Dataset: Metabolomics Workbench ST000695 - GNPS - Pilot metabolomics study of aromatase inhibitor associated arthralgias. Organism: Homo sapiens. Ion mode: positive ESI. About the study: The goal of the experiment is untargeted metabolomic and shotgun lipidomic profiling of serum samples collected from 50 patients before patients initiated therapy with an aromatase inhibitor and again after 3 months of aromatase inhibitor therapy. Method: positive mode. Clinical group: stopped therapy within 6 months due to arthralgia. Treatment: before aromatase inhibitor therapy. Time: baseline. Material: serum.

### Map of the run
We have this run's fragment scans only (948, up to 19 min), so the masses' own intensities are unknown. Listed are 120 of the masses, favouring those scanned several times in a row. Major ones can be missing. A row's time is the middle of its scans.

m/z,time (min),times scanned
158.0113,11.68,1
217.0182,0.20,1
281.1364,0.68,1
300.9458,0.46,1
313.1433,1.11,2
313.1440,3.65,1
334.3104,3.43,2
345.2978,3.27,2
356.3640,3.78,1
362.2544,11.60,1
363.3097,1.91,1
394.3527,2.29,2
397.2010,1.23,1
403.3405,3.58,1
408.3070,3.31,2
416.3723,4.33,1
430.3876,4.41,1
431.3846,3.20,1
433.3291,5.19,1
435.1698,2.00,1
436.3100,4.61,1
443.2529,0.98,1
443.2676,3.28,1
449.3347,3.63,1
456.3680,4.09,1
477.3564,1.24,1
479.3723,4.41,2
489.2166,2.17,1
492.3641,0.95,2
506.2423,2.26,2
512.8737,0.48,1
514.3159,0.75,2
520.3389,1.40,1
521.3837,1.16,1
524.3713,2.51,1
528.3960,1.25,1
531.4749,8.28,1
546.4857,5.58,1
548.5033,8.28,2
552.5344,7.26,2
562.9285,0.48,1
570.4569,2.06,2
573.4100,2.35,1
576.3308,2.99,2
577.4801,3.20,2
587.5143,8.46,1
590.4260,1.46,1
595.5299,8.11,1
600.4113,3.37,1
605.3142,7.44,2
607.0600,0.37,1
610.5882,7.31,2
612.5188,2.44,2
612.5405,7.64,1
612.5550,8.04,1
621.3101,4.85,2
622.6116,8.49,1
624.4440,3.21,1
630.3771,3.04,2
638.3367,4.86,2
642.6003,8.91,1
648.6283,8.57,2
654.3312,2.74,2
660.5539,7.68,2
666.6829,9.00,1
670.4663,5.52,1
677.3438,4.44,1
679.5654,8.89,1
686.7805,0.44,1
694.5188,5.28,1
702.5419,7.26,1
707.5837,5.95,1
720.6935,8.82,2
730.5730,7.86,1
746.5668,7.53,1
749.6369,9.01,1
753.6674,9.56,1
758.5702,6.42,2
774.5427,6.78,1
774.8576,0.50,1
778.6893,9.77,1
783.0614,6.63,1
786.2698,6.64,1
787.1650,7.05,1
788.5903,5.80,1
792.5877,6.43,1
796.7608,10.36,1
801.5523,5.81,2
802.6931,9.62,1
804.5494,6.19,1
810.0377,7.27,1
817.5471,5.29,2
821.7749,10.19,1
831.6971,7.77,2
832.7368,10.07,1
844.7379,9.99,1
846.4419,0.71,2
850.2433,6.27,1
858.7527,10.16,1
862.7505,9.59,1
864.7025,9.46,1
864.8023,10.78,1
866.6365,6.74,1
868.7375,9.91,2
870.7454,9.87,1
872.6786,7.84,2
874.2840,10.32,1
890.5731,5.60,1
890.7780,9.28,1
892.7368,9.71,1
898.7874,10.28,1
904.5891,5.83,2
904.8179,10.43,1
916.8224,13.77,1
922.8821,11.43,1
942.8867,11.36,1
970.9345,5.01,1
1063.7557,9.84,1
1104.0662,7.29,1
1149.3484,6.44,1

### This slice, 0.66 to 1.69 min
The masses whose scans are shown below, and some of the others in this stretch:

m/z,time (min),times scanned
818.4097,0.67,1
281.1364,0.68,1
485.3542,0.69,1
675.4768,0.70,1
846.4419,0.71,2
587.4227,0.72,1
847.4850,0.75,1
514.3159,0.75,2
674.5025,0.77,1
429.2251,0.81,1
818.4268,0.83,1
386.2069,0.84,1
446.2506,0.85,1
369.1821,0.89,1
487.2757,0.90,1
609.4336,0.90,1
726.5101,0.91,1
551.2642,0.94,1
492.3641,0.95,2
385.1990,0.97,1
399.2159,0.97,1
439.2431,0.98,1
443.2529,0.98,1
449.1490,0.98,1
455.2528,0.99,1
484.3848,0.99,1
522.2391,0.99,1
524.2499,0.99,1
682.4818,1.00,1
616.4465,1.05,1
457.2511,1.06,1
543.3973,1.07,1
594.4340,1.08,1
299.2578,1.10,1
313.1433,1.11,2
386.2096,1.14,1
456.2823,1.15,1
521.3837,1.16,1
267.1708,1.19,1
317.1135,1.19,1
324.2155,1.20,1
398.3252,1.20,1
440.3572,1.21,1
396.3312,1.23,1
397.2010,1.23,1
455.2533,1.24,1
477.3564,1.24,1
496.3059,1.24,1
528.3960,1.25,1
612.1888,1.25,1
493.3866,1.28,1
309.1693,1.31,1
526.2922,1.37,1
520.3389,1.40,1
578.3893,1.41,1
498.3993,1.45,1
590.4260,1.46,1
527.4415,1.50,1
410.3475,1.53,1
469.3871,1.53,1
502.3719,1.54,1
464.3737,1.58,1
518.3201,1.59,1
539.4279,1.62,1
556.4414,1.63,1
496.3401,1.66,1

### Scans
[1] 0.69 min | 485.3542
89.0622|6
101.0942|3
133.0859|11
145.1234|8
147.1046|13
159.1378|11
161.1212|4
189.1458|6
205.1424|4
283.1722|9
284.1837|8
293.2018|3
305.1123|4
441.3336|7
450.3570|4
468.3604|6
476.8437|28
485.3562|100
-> By mass alone: 145.1234 C8H17O2+. No confident formula. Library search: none.

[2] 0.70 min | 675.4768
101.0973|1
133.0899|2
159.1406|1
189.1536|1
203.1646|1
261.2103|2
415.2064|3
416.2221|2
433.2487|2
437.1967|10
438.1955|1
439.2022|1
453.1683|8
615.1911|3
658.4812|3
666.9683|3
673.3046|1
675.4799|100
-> By mass alone: 101.0973 C6H13O+. No confident formula. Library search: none.

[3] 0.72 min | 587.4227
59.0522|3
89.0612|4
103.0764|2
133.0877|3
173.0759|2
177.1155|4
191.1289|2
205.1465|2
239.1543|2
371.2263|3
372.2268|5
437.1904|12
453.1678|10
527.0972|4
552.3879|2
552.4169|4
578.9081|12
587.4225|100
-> Losses from the precursor: H2O + NH3 to 552.3879. By mass alone: 103.0764 C5H11O2+. No confident formula. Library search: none.

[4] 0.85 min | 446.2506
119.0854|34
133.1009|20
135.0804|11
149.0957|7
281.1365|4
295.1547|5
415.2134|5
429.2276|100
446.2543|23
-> By mass alone: 133.1009 C10H13+, 119.0854 C9H11+. No confident formula. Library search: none.

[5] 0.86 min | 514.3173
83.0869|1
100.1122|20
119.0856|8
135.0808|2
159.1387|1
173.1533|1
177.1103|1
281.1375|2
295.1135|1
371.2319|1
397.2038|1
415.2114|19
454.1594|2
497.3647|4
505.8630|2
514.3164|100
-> By mass alone: 119.0856 C9H11+, 100.1122 C6H14N+. Formula candidates: C30H44NO6+, score 0.20. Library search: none.

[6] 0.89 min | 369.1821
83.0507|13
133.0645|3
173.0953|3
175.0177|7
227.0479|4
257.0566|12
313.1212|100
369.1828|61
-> Best ion formula, uncertain: C21H25N2O4+. A better scan would help confirm this.

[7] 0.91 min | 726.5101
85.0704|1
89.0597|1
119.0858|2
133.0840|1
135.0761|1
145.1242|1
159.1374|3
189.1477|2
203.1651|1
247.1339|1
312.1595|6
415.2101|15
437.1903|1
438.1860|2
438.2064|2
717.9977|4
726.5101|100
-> By mass alone: 119.0858 C9H11+, 89.0597 C4H9O2+. No confident formula. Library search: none.

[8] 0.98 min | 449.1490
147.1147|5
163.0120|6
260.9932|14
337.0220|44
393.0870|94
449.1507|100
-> Best ion formula, uncertain: C19H31O8P2+. A better scan would help confirm this.
Structure candidates for C19H30O8P2 [M+H]+, most likely first: CC(C)(C)c1ccc(OP2(=O)OCC3(COP(=O)(O)OC3)CO2)c(C(C)(C)C)c1 (0.32); not listed (0.68)
Peak formulas, by exact mass: 260.9932 C5H11O8P2+; 337.0220 C11H15O8P2+; 393.0870 C15H23O8P2+ (loss of C4H8); 449.1507 C19H31O8P2+ (precursor)

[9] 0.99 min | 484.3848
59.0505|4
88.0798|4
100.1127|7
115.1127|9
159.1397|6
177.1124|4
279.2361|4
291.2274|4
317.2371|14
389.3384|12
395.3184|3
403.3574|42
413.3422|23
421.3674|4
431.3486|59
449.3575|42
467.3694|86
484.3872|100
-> By mass alone: 115.1127 C7H15O+, 100.1127 C6H14N+. No confident formula. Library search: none.

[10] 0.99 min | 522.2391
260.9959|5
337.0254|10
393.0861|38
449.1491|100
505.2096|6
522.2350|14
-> No confident formula. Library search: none.

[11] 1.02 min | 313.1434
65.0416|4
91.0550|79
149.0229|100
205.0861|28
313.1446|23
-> Likely Benzyl butyl phthalate, CCCCOC(=O)c1ccccc1C(=O)OCc1ccccc1 or a close isomer (C19H20O4, [M+H]+). Likely class: Benzene and substituted derivatives.
Structure candidates for C19H20O4 [M+H]+, most likely first: Benzyl butyl phthalate, CCCCOC(=O)c1ccccc1C(=O)OCc1ccccc1 (0.45); not listed (0.55)
Peak formulas, by exact mass: 91.0550 C7H7+; 149.0229 C8H5O3+; 205.0861 C12H13O3+; 313.1446 C19H21O4+ (precursor)

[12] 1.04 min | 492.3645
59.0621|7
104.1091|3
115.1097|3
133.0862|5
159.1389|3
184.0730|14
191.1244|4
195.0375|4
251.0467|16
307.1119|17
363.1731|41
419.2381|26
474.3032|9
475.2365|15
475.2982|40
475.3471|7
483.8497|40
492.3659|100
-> By mass alone: 159.1389 C9H19O2+. No confident formula. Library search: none.

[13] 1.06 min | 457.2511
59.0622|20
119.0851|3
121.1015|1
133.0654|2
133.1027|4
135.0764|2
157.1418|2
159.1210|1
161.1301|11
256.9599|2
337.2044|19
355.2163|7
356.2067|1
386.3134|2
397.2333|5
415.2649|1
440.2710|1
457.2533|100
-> By mass alone: 121.1015 C9H13+, 119.0851 C9H11+. No confident formula. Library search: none.

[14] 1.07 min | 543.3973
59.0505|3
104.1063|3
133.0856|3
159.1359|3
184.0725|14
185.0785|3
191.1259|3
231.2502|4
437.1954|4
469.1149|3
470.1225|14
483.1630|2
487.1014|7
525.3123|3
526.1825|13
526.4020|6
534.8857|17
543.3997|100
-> By mass alone: 104.1063 C5H14NO+. Often a marker: 104.1063 (choline); isomers are possible. No confident formula. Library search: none.

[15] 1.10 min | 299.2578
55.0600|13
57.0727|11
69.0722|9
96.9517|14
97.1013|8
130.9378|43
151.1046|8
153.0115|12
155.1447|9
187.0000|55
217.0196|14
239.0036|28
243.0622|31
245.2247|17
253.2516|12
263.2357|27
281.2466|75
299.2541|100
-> Losses from the precursor: H2O to 281.2466, CH2O2 to 253.2516. By mass alone: 97.1013 C7H13+. No confident formula. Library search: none.

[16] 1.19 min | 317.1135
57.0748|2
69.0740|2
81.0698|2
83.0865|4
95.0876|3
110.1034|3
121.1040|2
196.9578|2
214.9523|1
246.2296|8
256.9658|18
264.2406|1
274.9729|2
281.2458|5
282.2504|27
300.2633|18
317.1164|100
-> By mass alone: 83.0865 C6H11+, 81.0698 C6H9+. No confident formula. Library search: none.

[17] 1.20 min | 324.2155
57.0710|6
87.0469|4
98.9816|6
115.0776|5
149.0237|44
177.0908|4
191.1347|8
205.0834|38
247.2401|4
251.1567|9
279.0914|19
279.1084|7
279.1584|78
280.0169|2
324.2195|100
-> Tentatively Dipentyl phthalate, CCCCCOC(=O)c1ccccc1C(=O)OCCCCC or a related isomer (C18H26O4, [M+NH4]+). A better scan would help confirm this.
Structure candidates, most likely first: Dipentyl phthalate, CCCCCOC(=O)c1ccccc1C(=O)OCCCCC as [M+NH4]+ (0.36); CCCCCC(O)C=CCN(C)CC(O)c1ccc(O)c(O)c1 as [M+H]+ (0.07); not listed (0.57)
Peak formulas, by exact mass: 57.0710 C4H9+; 149.0237 C8H5O3+; 177.0908 C11H13O2+; 279.1584 C16H23O4+ (loss of C2H7N); 324.2195 C18H30NO4+ (precursor)

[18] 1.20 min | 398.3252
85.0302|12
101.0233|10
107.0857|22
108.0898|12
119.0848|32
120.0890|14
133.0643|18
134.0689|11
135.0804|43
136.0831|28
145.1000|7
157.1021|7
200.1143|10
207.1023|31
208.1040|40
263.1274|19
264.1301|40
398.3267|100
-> Best ion formula, uncertain: C23H44NO4+.

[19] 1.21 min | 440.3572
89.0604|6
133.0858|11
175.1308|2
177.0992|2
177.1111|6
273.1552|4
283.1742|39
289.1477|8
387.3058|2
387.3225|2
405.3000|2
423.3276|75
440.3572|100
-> Composition C22H50NO7+; not identified further. A better scan would help confirm this.

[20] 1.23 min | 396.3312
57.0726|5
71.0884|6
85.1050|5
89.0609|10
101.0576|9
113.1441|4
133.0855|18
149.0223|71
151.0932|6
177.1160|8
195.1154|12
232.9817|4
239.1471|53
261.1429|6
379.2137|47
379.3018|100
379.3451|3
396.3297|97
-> Best ion formula, uncertain: C20H46NO6+. The call may need more than this one scan.

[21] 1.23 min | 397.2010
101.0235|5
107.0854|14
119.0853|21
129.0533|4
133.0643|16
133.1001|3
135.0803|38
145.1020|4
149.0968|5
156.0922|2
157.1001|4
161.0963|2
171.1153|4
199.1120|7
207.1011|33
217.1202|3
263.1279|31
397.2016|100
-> Best ion formula, uncertain: C24H29O5+.
Structure candidates for C24H30O6 [M+H-H2O]+, most likely first: Dimethyldibenzylidene sorbitol, Cc1ccc(C2OC3COC(c4ccc(C)c(C)c4)OC3C(C(O)CO)O2)cc1C (0.10); Cc1cc(C)cc(C2OC3COC(c4cc(C)cc(C)c4)OC3C(C(O)CO)O2)c1 (0.03); not listed (0.87)
Peak formulas, by exact mass: 101.0235 C4H5O3+; 107.0854 C8H11+; 119.0853 C9H11+; 133.0643 C9H9O+; 135.0803 C9H11O+; 145.1020 C11H13+; 149.0968 C10H13O+; 161.0963 C11H13O+; 199.1120 C14H15O+; 207.1011 C12H15O3+; 263.1279 C15H19O4+; 397.2016 C24H29O5+ (precursor)

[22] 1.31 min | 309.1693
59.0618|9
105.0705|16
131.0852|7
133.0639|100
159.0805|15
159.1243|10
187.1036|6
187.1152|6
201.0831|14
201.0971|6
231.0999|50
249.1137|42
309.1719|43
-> Best ion formula, uncertain: C17H25O5+. A better scan would help confirm this.
Peak formulas, by exact mass: 105.0705 C8H9+; 131.0852 C10H11+; 133.0639 C9H9O+; 159.0805 C11H11O+; 249.1137 C14H17O4+ (loss of C3H8O); 309.1719 C17H25O5+ (precursor)

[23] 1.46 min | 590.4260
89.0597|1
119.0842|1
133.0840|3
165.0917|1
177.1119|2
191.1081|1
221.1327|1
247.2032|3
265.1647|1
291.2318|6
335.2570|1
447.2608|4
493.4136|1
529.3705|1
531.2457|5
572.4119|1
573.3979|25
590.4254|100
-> Tentatively CCCCCCCCCc1ccc(OCCOCCOCCOCCOCCOCCOCCOCCO)cc1 or a related isomer (C31H56O9, [M+NH4]+). Likely class: Phenol ethers.
Structure candidates for C31H56O9 [M+NH4]+, most likely first: CCCCCCCCCc1ccc(OCCOCCOCCOCCOCCOCCOCCOCCO)cc1 (0.43); CCCCCCC(C)(C)c1ccc(OCCOCCOCCOCCOCCOCCOCCOCCO)cc1 (0.11); CCCCC(CCCC)c1ccc(OCCOCCOCCOCCOCCOCCOCCOCCO)cc1 (0.04); CCC(C)CCC(CC)c1ccc(OCCOCCOCCOCCOCCOCCOCCOCCO)cc1 (0.04); not listed (0.38)
Peak formulas, by exact mass: 165.0917 C10H13O2+; 291.2318 C19H31O2+; 447.2608 C22H39O9+; 529.3705 C29H53O8+ (loss of C2H7NO); 573.3979 C31H57O9+ (loss of NH3); 590.4254 C31H60NO9+ (precursor)

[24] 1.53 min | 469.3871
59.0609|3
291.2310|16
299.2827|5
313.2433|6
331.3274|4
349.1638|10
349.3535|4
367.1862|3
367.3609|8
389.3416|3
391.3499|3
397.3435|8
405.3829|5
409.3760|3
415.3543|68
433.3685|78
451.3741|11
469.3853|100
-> Losses from the precursor: 2 H2O to 433.3685, 3 H2O to 415.3543. No confident formula. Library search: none.

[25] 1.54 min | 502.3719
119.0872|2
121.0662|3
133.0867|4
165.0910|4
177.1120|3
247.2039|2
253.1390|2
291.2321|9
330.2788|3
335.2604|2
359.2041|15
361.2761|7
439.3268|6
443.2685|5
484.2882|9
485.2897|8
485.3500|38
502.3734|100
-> Best ion formula, uncertain: C27H52NO7+. A better scan would help confirm this.

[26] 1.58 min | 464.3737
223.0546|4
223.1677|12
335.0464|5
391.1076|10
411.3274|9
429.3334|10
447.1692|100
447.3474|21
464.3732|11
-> Best ion formula, uncertain: C28H50NO4+. A better scan would help confirm this. Some main peaks are unassigned, so the spectrum may be mixed.

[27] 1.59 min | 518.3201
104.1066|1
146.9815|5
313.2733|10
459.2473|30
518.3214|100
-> Tentatively the lipid LPC 16:0 (C24H50NO7P, [M+Na]+).
Peak formulas, by exact mass: 146.9815 C2H5NaO4P+; 313.2733 C19H37O3+; 459.2473 C21H41NaO7P+ (loss of C3H9N); 518.3214 C24H50NNaO7P+ (precursor)

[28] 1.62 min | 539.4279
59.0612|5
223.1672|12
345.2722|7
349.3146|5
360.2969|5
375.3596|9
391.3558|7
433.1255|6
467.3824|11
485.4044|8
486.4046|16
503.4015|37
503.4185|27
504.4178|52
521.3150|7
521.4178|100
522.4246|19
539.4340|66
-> Best ion formula, uncertain: C32H59O6+. A better scan would help confirm this.
Peak formulas, by exact mass: 391.3558 C26H47O2+; 486.4046 C32H54O3+•; 504.4178 C32H56O4+•; 521.4178 C32H57O5+ (loss of H2O); 539.4340 C32H59O6+ (precursor)

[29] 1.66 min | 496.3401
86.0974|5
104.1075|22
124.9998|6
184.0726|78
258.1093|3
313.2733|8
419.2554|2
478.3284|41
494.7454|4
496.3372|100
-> Comes out with scan 27, and together they fit one molecule, C24H50NO7P, as [M+Na]+ there and [M+H]+ here. Fragments are those of a lysophosphatidylcholine. Mass fits LPC 16:0, C24H50NO7P, as [M+H]+.
Peak formulas, by exact mass: 86.0974 C5H12N+; 104.1075 C5H14NO+; 124.9998 C2H6O4P+; 184.0726 C5H15NO4P+; 313.2733 C19H37O3+; 478.3284 C24H49NO6P+ (loss of H2O); 496.3372 C24H51NO7P+ (precursor)

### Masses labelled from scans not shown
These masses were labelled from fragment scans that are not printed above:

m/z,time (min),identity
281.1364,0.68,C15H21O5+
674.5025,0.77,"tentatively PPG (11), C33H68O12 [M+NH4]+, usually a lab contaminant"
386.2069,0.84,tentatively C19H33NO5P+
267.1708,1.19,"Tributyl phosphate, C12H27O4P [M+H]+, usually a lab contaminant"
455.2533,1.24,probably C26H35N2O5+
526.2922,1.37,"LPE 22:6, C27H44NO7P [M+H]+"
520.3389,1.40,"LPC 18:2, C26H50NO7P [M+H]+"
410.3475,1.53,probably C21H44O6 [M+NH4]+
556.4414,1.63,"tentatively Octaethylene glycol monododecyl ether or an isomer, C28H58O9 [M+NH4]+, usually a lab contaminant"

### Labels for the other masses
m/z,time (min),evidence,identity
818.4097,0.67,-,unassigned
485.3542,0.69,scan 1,unassigned
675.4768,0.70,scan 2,unassigned
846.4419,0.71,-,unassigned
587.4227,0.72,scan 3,unassigned
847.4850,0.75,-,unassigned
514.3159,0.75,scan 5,unassigned
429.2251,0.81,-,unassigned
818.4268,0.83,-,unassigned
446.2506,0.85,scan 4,unassigned
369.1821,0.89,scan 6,tentatively C21H25N2O4+
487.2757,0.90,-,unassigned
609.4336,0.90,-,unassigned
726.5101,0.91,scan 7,unassigned
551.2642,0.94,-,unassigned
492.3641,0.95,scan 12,unassigned
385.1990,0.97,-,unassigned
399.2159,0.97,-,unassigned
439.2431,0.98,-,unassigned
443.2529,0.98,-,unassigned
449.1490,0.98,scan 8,tentatively C19H31O8P2+
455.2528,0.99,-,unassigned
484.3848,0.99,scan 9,unassigned
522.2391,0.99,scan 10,unassigned
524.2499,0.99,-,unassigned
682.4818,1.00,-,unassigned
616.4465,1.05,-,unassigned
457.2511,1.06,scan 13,unassigned
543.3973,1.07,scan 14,unassigned
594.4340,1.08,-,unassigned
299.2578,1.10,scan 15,unassigned
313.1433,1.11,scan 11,"likely Benzyl butyl phthalate or an isomer, C19H20O4 [M+H]+, usually a lab contaminant"
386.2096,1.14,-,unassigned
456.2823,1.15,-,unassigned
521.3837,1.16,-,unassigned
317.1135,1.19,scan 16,unassigned
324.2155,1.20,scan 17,"tentatively Dipentyl phthalate or an isomer, C18H26O4 [M+NH4]+, usually a lab contaminant"
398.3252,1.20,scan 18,tentatively C23H44NO4+
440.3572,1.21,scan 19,probably C22H50NO7+
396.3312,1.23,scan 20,tentatively C20H46NO6+
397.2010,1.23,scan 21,tentatively C24H29O5+
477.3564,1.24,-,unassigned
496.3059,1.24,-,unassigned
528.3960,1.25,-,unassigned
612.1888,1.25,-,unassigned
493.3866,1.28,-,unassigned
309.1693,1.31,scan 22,tentatively C17H25O5+
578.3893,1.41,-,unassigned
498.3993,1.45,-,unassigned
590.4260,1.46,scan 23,"tentatively CCCCCCCCCc1ccc(OCCOCCOCCOCCOCCOCCOCCOCCO)cc1 or an isomer, C31H56O9 [M+NH4]+, usually a lab contaminant"
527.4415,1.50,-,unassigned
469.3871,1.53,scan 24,unassigned
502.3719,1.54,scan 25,tentatively C27H52NO7+
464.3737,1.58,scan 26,tentatively C28H50NO4+ (the spectrum may be mixed)
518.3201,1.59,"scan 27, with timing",probably [M+Na]+ of the molecule that gives 496.3401 (LPC 16:0)
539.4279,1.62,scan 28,tentatively C32H59O6+
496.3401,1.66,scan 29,"LPC 16:0, C24H50NO7P [M+H]+"

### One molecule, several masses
- At 1.66 min, 2 masses probably come from one molecule, LPC 16:0 (C24H50NO7P): 496.3401 [M+H]+ and 518.3201 [M+Na]+.